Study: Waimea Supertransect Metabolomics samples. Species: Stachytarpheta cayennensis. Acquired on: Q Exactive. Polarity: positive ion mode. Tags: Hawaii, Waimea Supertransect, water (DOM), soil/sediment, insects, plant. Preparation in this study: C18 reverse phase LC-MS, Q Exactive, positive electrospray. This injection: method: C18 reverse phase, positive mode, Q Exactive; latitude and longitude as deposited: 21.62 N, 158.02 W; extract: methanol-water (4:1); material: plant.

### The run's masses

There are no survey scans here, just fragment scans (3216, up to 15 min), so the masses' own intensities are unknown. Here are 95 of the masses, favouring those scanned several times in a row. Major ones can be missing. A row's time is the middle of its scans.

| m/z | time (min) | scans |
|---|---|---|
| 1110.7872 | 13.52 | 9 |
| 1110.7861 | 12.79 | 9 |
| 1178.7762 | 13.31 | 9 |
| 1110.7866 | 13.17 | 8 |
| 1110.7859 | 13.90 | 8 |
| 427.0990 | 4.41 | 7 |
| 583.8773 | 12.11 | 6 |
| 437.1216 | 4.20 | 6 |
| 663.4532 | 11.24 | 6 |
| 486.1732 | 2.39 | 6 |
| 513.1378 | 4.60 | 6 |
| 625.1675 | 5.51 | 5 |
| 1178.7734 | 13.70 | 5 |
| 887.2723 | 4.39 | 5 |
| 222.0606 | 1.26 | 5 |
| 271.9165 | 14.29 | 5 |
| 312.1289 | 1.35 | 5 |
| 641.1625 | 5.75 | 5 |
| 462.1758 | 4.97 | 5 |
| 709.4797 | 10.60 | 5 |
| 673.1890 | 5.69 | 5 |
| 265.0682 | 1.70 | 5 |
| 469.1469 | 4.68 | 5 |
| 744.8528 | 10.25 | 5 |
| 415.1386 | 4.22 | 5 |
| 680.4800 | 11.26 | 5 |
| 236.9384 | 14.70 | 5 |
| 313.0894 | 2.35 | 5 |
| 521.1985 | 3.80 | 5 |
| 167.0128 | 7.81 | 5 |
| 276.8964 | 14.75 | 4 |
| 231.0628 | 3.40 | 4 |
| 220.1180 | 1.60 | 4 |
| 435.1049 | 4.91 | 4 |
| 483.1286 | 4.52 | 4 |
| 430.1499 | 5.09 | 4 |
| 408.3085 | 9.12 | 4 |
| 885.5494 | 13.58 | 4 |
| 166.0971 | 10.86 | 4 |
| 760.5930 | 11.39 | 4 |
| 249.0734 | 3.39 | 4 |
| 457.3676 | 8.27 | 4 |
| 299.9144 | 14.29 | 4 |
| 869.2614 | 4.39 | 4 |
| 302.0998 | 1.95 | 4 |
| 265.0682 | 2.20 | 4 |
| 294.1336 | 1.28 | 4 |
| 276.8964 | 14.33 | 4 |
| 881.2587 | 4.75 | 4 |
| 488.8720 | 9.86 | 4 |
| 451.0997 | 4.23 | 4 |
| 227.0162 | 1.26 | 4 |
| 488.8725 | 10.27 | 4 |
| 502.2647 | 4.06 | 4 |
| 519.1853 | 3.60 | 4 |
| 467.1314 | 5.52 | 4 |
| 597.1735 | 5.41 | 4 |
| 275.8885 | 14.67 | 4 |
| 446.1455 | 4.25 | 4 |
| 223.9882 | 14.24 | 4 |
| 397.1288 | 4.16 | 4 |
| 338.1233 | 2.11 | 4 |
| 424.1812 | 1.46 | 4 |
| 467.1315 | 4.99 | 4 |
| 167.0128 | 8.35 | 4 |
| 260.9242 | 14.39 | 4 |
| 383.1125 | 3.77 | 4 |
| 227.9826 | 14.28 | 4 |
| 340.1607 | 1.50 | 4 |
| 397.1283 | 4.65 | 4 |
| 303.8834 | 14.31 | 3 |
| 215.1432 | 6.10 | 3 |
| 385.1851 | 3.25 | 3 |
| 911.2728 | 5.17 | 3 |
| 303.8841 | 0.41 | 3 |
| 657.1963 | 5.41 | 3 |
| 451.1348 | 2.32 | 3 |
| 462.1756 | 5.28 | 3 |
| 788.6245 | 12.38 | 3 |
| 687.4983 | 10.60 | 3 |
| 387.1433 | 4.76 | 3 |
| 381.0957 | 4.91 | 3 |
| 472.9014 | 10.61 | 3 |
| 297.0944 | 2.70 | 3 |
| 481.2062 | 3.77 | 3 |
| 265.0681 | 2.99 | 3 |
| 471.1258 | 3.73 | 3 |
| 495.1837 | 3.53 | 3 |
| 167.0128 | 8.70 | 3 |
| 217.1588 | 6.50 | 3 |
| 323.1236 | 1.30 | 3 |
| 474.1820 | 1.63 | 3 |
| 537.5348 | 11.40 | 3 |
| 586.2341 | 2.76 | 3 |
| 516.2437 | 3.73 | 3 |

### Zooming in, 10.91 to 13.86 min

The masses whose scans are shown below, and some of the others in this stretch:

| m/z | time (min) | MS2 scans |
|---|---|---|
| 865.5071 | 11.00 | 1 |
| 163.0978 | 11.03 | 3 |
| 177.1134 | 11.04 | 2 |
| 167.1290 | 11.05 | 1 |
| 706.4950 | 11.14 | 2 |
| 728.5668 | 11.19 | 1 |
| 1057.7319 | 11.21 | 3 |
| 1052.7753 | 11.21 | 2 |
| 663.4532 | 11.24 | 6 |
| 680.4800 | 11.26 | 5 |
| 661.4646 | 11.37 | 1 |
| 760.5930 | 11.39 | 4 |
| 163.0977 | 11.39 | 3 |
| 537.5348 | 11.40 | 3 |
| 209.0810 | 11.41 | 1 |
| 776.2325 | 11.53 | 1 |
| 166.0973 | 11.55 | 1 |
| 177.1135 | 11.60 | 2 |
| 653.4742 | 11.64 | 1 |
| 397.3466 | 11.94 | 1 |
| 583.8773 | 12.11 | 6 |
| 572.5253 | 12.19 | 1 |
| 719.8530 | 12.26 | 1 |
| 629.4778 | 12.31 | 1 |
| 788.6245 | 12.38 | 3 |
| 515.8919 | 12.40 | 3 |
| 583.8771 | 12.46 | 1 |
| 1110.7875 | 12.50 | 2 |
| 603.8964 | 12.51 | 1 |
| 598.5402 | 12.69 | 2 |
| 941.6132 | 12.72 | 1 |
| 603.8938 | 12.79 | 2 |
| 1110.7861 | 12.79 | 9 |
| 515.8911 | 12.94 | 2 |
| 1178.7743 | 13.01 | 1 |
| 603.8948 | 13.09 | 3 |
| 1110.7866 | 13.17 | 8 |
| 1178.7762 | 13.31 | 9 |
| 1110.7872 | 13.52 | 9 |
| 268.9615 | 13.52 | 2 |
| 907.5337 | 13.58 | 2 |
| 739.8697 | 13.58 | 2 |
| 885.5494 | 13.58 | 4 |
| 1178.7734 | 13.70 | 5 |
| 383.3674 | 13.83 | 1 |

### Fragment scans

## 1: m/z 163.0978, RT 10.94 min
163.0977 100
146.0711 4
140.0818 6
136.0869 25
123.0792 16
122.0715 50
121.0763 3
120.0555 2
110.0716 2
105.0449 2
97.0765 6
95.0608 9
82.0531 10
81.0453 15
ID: Ion formula C8H11N4+; adduct and structure open. Estimated probability 1.00.
Annotated peaks: 81.0453 = C4H5N2+; 95.0608 = C5H7N2+; 97.0765 = C5H9N2+; 121.0763 = C7H9N2+; 122.0715 = C6H8N3+; 123.0792 = C6H9N3+•; 136.0869 = C7H10N3+; 146.0711 = C8H8N3+; 163.0977 = C8H11N4+ precursor

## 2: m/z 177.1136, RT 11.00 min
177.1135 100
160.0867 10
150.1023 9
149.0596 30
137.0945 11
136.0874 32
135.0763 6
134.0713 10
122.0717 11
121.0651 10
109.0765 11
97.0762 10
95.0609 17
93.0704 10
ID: Ion formula C9H13N4+; adduct and structure open. Estimated probability 1.00.
Annotated peaks: 93.0704 = C7H9+; 95.0609 = C5H7N2+; 97.0762 = C5H9N2+; 109.0765 = C6H9N2+; 122.0717 = C6H8N3+; 134.0713 = C7H8N3+; 136.0874 = C7H10N3+; 137.0945 = C7H11N3+•; 150.1023 = C8H12N3+; 160.0867 = C9H10N3+; 177.1135 = C9H13N4+ precursor

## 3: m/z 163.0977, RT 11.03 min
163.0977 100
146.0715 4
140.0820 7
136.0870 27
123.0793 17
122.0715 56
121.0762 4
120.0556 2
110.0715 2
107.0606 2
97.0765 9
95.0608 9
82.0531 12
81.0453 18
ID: Ion formula C8H11N4+; adduct and structure open. Estimated probability 1.00.
Annotated peaks: 81.0453 = C4H5N2+; 95.0608 = C5H7N2+; 97.0765 = C5H9N2+; 120.0556 = C6H6N3+; 121.0762 = C7H9N2+; 122.0715 = C6H8N3+; 123.0793 = C6H9N3+•; 136.0870 = C7H10N3+; 146.0715 = C8H8N3+; 163.0977 = C8H11N4+ precursor

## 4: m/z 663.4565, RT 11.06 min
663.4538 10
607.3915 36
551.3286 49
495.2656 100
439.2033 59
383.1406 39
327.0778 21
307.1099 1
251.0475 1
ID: Putatively Tris(2,4-di-tert-butylphenyl)phosphate (C42H63O4P, [M+H]+): CC(C)(C)c1ccc(OP(=O)(Oc2ccc(C(C)(C)C)cc2C(C)(C)C)Oc2ccc(C(C)(C)C)cc2C(C)(C)C)c(C(C)(C)C)c1 Stereochemistry is not determined. (Organic acids and derivatives > Organic phosphoric acids and derivatives).
Annotated peaks: 383.1406 = C22H24O4P+; 439.2033 = C26H32O4P+; 495.2656 = C30H40O4P+; 551.3286 = C34H48O4P+; 607.3915 = C38H56O4P+; 663.4538 = C42H64O4P+ precursor

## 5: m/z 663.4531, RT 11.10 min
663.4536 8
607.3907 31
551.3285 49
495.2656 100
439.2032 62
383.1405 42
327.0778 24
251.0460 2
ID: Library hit: Tris(2,4-di-tert-butylphenyl)phosphate; C42H63O4P; [M+H]+; CC(C)(C)c1ccc(OP(=O)(Oc2ccc(C(C)(C)C)cc2C(C)(C)C)Oc2ccc(C(C)(C)C)cc2C(C)(C)C)c(C(C)(C)C)c1. Regioisomers cannot be ruled out by MS2. Class: Organic acids and derivatives / Organic phosphoric acids and derivatives.
Annotated peaks: 383.1405 = C22H24O4P+; 439.2032 = C26H32O4P+; 495.2656 = C30H40O4P+; 551.3285 = C34H48O4P+; 607.3907 = C38H56O4P+; 663.4536 = C42H64O4P+ precursor

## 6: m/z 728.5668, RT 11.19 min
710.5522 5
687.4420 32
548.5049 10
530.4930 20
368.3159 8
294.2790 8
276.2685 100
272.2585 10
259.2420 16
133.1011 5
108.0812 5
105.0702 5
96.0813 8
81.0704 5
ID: [M+H]+ of HexCer 35:2;O3, C41H77NO9. Estimated probability 0.92.
Annotated peaks: 81.0704 = C6H9+; 96.0813 = C6H10N+; 105.0702 = C8H9+; 108.0812 = C7H10N+; 133.1011 = C10H13+; 259.2420 = C19H31+; 272.2585 = C16H34NO2+; 276.2685 = C19H34N+; 294.2790 = C19H36NO+; 368.3159 = C22H42NO3+; 530.4930 = C35H64NO2+; 548.5049 = C35H66NO3+

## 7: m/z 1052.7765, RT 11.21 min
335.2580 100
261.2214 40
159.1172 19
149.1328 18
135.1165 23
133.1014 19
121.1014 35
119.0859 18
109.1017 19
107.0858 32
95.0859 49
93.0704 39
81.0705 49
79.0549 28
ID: Fragments with one fitting formula: 159.1172 C12H15+, 149.1328 C11H17+, 133.1014 C10H13+, 121.1014 C9H13+, 119.0859 C9H11+, 109.1017 C8H13+, 107.0858 C8H11+, 95.0859 C7H11+, 93.0704 C7H9+, 81.0705 C6H9+, 79.0549 C6H7+.

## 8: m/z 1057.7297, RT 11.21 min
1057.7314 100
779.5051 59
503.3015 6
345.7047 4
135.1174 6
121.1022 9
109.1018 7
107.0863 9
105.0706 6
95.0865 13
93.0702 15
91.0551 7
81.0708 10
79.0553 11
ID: Fragments with one fitting formula: 135.1174 C10H15+, 109.1018 C8H13+, 107.0863 C8H11+, 105.0706 C8H9+, 93.0702 C7H9+.

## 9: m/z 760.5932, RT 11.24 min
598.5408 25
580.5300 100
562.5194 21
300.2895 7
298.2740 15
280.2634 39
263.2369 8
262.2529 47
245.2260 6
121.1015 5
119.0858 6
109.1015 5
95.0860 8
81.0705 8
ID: C42H82NO10+; most likely C42H81NO10 as [M+H]+. No structure assigned. Estimated probability 0.98. Likely class: Sphingolipids.
Annotated peaks: 81.0705 = C6H9+; 95.0860 = C7H11+; 109.1015 = C8H13+; 119.0858 = C9H11+; 121.1015 = C9H13+; 245.2260 = C18H29+; 262.2529 = C18H32N+; 263.2369 = C18H31O+; 280.2634 = C18H34NO+; 298.2740 = C18H36NO2+; 300.2895 = C18H38NO2+; 562.5194 = C36H68NO3+; 580.5300 = C36H70NO4+; 598.5408 = C36H72NO5+

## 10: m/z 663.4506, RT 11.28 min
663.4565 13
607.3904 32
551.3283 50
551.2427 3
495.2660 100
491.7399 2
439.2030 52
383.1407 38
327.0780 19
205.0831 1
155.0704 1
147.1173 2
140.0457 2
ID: C42H63O4P, seen as [M+H]+. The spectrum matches Tris(2,4-di-tert-butylphenyl)phosphate, CC(C)(C)c1ccc(OP(=O)(Oc2ccc(C(C)(C)C)cc2C(C)(C)C)Oc2ccc(C(C)(C)C)cc2C(C)(C)C)c(C(C)(C)C)c1 (MSI level 2). Stereochemistry is not determined. Belongs to Organic phosphoric acids and derivatives.
Annotated peaks: 383.1407 = C22H24O4P+; 439.2030 = C26H32O4P+; 495.2660 = C30H40O4P+; 551.3283 = C34H48O4P+; 607.3904 = C38H56O4P+; 663.4565 = C42H64O4P+ precursor

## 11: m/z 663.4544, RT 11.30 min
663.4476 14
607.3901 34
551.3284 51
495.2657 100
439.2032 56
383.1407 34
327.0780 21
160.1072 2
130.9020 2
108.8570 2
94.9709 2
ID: Putatively Tris(2,4-di-tert-butylphenyl)phosphate (C42H63O4P, [M+H]+): CC(C)(C)c1ccc(OP(=O)(Oc2ccc(C(C)(C)C)cc2C(C)(C)C)Oc2ccc(C(C)(C)C)cc2C(C)(C)C)c(C(C)(C)C)c1. (Organic acids and derivatives / Organic phosphoric acids and derivatives).
Annotated peaks: 383.1407 = C22H24O4P+; 439.2032 = C26H32O4P+; 495.2657 = C30H40O4P+; 551.3284 = C34H48O4P+; 663.4476 = C42H64O4P+ precursor

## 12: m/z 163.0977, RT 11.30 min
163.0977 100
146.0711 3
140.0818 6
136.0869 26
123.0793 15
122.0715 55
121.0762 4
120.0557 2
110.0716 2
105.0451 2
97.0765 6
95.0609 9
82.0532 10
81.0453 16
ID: Ion formula C8H11N4+; adduct and structure open. Estimated probability 1.00.
Annotated peaks: 81.0453 = C4H5N2+; 95.0609 = C5H7N2+; 97.0765 = C5H9N2+; 120.0557 = C6H6N3+; 121.0762 = C7H9N2+; 122.0715 = C6H8N3+; 123.0793 = C6H9N3+•; 136.0869 = C7H10N3+; 146.0711 = C8H8N3+; 163.0977 = C8H11N4+ precursor

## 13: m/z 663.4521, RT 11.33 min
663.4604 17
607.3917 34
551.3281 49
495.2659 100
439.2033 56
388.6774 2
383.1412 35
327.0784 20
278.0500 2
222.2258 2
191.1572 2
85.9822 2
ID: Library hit: Tris(2,4-di-tert-butylphenyl)phosphate; C42H63O4P; [M+H]+; CC(C)(C)c1ccc(OP(=O)(Oc2ccc(C(C)(C)C)cc2C(C)(C)C)Oc2ccc(C(C)(C)C)cc2C(C)(C)C)c(C(C)(C)C)c1. Compound class: Organic phosphoric acids and derivatives.
Annotated peaks: 383.1412 = C22H24O4P+; 439.2033 = C26H32O4P+; 495.2659 = C30H40O4P+; 551.3281 = C34H48O4P+; 607.3917 = C38H56O4P+; 663.4604 = C42H64O4P+ precursor

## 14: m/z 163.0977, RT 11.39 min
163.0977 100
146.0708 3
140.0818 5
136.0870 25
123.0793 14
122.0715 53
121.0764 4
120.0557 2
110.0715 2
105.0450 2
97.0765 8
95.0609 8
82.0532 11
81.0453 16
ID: Ion formula C8H11N4+; adduct and structure open. Estimated probability 1.00.
Annotated peaks: 81.0453 = C4H5N2+; 95.0609 = C5H7N2+; 97.0765 = C5H9N2+; 120.0557 = C6H6N3+; 121.0764 = C7H9N2+; 122.0715 = C6H8N3+; 123.0793 = C6H9N3+•; 136.0870 = C7H10N3+; 146.0708 = C8H8N3+; 163.0977 = C8H11N4+ precursor

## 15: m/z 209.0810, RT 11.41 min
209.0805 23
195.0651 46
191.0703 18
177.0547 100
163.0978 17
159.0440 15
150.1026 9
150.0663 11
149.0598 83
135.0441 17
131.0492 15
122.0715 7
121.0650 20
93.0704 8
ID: Ion formula C11H13O4+; adduct and structure open. Estimated probability 1.00.
Annotated peaks: 93.0704 = C7H9+; 121.0650 = C8H9O+; 131.0492 = C9H7O+; 135.0441 = C8H7O2+; 149.0598 = C9H9O2+; 159.0440 = C10H7O2+; 177.0547 = C10H9O3+; 191.0703 = C11H11O3+; 195.0651 = C10H11O4+; 209.0805 = C11H13O4+ precursor

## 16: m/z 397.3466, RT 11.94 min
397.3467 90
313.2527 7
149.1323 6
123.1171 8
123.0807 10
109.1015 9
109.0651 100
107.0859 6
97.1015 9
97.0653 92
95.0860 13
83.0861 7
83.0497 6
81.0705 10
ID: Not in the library, but it fragments like Brassicasterol (CC(C)C(C)C=CC(C)C1CCC2C3CC=C4CC(O)CCC4(C)C3CCC12C) offset by -2.0157 = -H2. Ion C28H45O+, neutral C28H44O. Probably two fewer hydrogens (one more ring or double bond); the site is not known. The formula is firmer than the structure.
Annotated peaks: 81.0705 = C6H9+; 83.0497 = C5H7O+; 83.0861 = C6H11+; 95.0860 = C7H11+; 97.0653 = C6H9O+; 97.1015 = C7H13+; 107.0859 = C8H11+; 109.0651 = C7H9O+; 123.0807 = C8H11O+; 123.1171 = C9H15+; 149.1323 = C11H17+; 397.3467 = C28H45O+ precursor

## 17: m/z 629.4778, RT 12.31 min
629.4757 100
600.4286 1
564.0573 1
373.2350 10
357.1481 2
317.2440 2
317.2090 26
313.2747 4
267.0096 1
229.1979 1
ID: Tentative composition C37H66NaO6+.
Annotated peaks: 313.2747 = C19H37O3+; 317.2090 = C18H30NaO3+; 373.2350 = C21H34NaO4+; 629.4757 = C37H66NaO6+ precursor

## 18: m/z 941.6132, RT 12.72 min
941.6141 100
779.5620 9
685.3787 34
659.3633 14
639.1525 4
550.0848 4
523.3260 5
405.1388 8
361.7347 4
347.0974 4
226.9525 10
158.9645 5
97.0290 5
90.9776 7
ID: Losses from the precursor: C6H10O5 to 779.5620. Fragments with one fitting formula: 97.0290 C5H5O2+.

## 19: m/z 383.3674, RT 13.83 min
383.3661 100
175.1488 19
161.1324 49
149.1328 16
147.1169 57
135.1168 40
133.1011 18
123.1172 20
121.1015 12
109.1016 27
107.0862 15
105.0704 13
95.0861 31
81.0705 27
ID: Ion formula C28H47+; adduct and structure open. Estimated probability 1.00. Likely class: Steroids and steroid derivatives.
Annotated peaks: 81.0705 = C6H9+; 95.0861 = C7H11+; 105.0704 = C8H9+; 107.0862 = C8H11+; 109.1016 = C8H13+; 121.1015 = C9H13+; 123.1172 = C9H15+; 133.1011 = C10H13+; 135.1168 = C10H15+; 147.1169 = C11H15+; 149.1328 = C11H17+; 161.1324 = C12H17+; 175.1488 = C13H19+; 383.3661 = C28H47+ precursor
Possible structures (probability): Campesterol, CC(C)C(C)CCC(C)C1CCC2C3CC=C4CC(O)CCC4(C)C3CCC12C as [M+H-H2O]+ 0.26; 6alpha-hydroxycampestanol, CC(C)C(C)CCC(C)C1CCC2C3CC(O)C4CC(O)CCC4(C)C3CCC12C as [M+H-2H2O]+ 0.04; none of these 0.70

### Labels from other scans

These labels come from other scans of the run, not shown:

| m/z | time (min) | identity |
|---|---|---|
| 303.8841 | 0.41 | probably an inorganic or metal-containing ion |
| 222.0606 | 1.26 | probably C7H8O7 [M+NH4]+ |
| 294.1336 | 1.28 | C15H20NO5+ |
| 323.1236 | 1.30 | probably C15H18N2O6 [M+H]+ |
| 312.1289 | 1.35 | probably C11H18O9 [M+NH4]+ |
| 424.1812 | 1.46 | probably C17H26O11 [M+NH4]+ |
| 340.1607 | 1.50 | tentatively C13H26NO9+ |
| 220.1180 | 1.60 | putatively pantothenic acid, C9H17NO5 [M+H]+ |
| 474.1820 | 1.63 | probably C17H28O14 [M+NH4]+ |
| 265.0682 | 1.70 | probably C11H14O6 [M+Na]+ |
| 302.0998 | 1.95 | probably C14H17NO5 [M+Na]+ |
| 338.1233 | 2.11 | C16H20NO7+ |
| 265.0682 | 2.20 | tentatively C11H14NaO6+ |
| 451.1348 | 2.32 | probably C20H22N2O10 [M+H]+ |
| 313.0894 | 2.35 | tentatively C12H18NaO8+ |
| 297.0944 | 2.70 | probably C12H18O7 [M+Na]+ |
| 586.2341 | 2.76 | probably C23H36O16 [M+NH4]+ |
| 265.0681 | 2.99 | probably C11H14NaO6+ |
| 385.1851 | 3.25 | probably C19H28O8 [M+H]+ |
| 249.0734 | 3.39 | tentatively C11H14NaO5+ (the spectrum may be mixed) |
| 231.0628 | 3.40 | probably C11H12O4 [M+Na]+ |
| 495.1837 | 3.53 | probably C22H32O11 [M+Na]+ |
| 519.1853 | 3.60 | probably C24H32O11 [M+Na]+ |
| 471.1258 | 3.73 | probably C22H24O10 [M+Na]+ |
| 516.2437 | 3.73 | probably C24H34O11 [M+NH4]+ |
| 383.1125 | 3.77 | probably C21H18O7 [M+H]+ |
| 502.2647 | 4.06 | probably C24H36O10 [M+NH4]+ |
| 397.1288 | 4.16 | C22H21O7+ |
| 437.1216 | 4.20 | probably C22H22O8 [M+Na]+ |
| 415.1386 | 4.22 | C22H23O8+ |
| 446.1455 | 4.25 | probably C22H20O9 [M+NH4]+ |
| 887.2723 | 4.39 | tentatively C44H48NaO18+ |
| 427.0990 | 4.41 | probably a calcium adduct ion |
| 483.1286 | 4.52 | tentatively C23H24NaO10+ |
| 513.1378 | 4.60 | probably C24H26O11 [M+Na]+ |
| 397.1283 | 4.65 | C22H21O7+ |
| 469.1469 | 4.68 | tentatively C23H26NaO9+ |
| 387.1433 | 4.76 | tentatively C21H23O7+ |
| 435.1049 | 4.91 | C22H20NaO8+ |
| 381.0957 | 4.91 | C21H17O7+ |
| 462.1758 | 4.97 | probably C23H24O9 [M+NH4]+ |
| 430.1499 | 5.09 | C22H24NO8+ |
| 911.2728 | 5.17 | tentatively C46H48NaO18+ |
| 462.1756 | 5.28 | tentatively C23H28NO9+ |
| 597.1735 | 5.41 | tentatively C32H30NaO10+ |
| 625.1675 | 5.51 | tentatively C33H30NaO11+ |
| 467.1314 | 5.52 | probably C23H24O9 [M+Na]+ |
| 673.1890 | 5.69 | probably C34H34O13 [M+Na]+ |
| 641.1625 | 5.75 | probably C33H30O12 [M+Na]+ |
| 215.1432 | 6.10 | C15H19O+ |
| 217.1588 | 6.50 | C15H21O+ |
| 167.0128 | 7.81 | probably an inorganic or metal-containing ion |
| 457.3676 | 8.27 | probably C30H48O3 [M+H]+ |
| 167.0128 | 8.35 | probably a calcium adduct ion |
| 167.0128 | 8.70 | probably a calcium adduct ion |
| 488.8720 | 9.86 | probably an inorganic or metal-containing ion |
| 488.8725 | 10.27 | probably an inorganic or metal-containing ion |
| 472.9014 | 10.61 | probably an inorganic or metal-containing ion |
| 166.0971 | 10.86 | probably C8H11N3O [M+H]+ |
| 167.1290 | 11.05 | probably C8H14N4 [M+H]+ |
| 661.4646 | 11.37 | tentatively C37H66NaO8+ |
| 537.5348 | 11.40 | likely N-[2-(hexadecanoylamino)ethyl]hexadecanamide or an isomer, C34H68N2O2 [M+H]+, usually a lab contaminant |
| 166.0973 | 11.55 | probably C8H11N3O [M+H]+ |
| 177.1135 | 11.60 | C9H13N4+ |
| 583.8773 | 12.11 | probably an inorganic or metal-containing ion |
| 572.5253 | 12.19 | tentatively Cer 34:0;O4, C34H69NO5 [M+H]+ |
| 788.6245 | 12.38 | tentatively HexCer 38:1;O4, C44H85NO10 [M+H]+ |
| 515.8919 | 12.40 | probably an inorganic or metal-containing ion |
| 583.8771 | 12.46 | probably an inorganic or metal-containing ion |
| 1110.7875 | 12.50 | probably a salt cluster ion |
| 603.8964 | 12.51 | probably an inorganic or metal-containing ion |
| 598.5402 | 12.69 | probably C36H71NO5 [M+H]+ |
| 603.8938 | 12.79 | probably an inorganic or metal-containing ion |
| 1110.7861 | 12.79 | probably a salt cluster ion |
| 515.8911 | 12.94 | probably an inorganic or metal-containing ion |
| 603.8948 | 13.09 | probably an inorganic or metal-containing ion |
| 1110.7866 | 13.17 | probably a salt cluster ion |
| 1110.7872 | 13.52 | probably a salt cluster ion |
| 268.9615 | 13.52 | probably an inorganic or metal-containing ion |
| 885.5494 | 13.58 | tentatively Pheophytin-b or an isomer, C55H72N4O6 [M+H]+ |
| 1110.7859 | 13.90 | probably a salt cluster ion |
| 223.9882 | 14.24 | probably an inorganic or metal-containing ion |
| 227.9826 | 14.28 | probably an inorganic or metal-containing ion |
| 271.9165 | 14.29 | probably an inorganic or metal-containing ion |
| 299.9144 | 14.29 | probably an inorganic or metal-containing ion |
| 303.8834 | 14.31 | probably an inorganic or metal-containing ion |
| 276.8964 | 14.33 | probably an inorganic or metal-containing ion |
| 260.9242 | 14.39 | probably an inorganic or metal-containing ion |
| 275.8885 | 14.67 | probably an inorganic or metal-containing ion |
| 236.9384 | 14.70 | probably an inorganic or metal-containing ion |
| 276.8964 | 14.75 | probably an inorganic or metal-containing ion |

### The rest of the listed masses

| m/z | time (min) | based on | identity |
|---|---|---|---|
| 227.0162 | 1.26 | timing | probably [M+Na]+ of the molecule that gives 222.0606 (C7H8O7) |
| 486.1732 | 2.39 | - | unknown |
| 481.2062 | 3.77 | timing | probably [M+H-H2O]+ of the molecule that gives 516.2437 (C24H34O11) |
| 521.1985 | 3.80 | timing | probably [M+Na]+ of the molecule that gives 516.2437 (C24H34O11) |
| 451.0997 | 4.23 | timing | probably [M+Na]+ of the molecule that gives 446.1455 (C22H20O9) |
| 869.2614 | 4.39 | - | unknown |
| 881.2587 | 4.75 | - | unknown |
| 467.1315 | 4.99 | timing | probably [M+Na]+ of the molecule that gives 462.1758 (C23H24O9) |
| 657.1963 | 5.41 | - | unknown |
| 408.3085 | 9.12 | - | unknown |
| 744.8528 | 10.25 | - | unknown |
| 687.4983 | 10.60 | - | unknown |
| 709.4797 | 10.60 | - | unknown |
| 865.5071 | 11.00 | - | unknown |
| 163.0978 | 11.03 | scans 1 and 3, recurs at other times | C8H11N4+ (perhaps background, or a peak's tail) |
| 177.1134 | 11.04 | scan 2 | C9H13N4+ |
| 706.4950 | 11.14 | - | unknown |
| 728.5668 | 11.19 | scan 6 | HexCer 35:2;O3, C41H77NO9 [M+H]+ |
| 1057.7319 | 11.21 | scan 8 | unknown |
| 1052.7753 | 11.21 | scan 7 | unknown |
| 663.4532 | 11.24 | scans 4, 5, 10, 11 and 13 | putatively Tris(2,4-di-tert-butylphenyl)phosphate, C42H63O4P [M+H]+, usually a lab contaminant |
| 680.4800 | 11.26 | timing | probably [M+NH4]+ of the molecule that gives 663.4532 (putatively Tris(2,4-di-tert-butylphenyl)phosphate), usually a lab contaminant |
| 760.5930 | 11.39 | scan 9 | probably C42H81NO10 [M+H]+ |
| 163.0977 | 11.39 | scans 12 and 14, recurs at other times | C8H11N4+ (perhaps background, or a peak's tail) |
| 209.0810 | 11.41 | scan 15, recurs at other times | C11H13O4+ (perhaps background, or a peak's tail) |
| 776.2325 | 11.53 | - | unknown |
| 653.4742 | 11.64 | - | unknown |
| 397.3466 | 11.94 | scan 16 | C28H45O+ |
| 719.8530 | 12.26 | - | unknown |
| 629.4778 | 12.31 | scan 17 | tentatively C37H66NaO6+ |
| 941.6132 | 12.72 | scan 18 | unknown |
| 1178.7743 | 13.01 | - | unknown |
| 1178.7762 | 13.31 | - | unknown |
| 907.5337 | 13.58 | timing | probably [M+Na]+ of the molecule that gives 885.5494 (tentatively Pheophytin-b or an isomer) |
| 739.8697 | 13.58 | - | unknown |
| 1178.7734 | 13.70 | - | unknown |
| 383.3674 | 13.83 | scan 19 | C28H47+ |

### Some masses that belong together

- At 1.26 min, 2 masses probably come from one molecule, C7H8O7: 222.0606 [M+NH4]+ and 227.0162 [M+Na]+.
- At 3.73 min, 3 masses probably come from one molecule, C24H34O11: 516.2437 [M+NH4]+, 521.1985 [M+Na]+ and 481.2062 [M+H-H2O]+.
- At 4.25 min, 2 masses probably come from one molecule, C22H20O9: 446.1455 [M+NH4]+ and 451.0997 [M+Na]+.
- At 4.97 min, 2 masses probably come from one molecule, C23H24O9: 462.1758 [M+NH4]+ and 467.1315 [M+Na]+.
- At 11.24 min, 2 masses probably come from one molecule, putatively Tris(2,4-di-tert-butylphenyl)phosphate (C42H63O4P), usually a lab contaminant: 663.4532 [M+H]+ and 680.4800 [M+NH4]+.
- At 13.58 min, 2 masses probably come from one molecule, tentatively Pheophytin-b or an isomer (C55H72N4O6): 885.5494 [M+H]+ and 907.5337 [M+Na]+.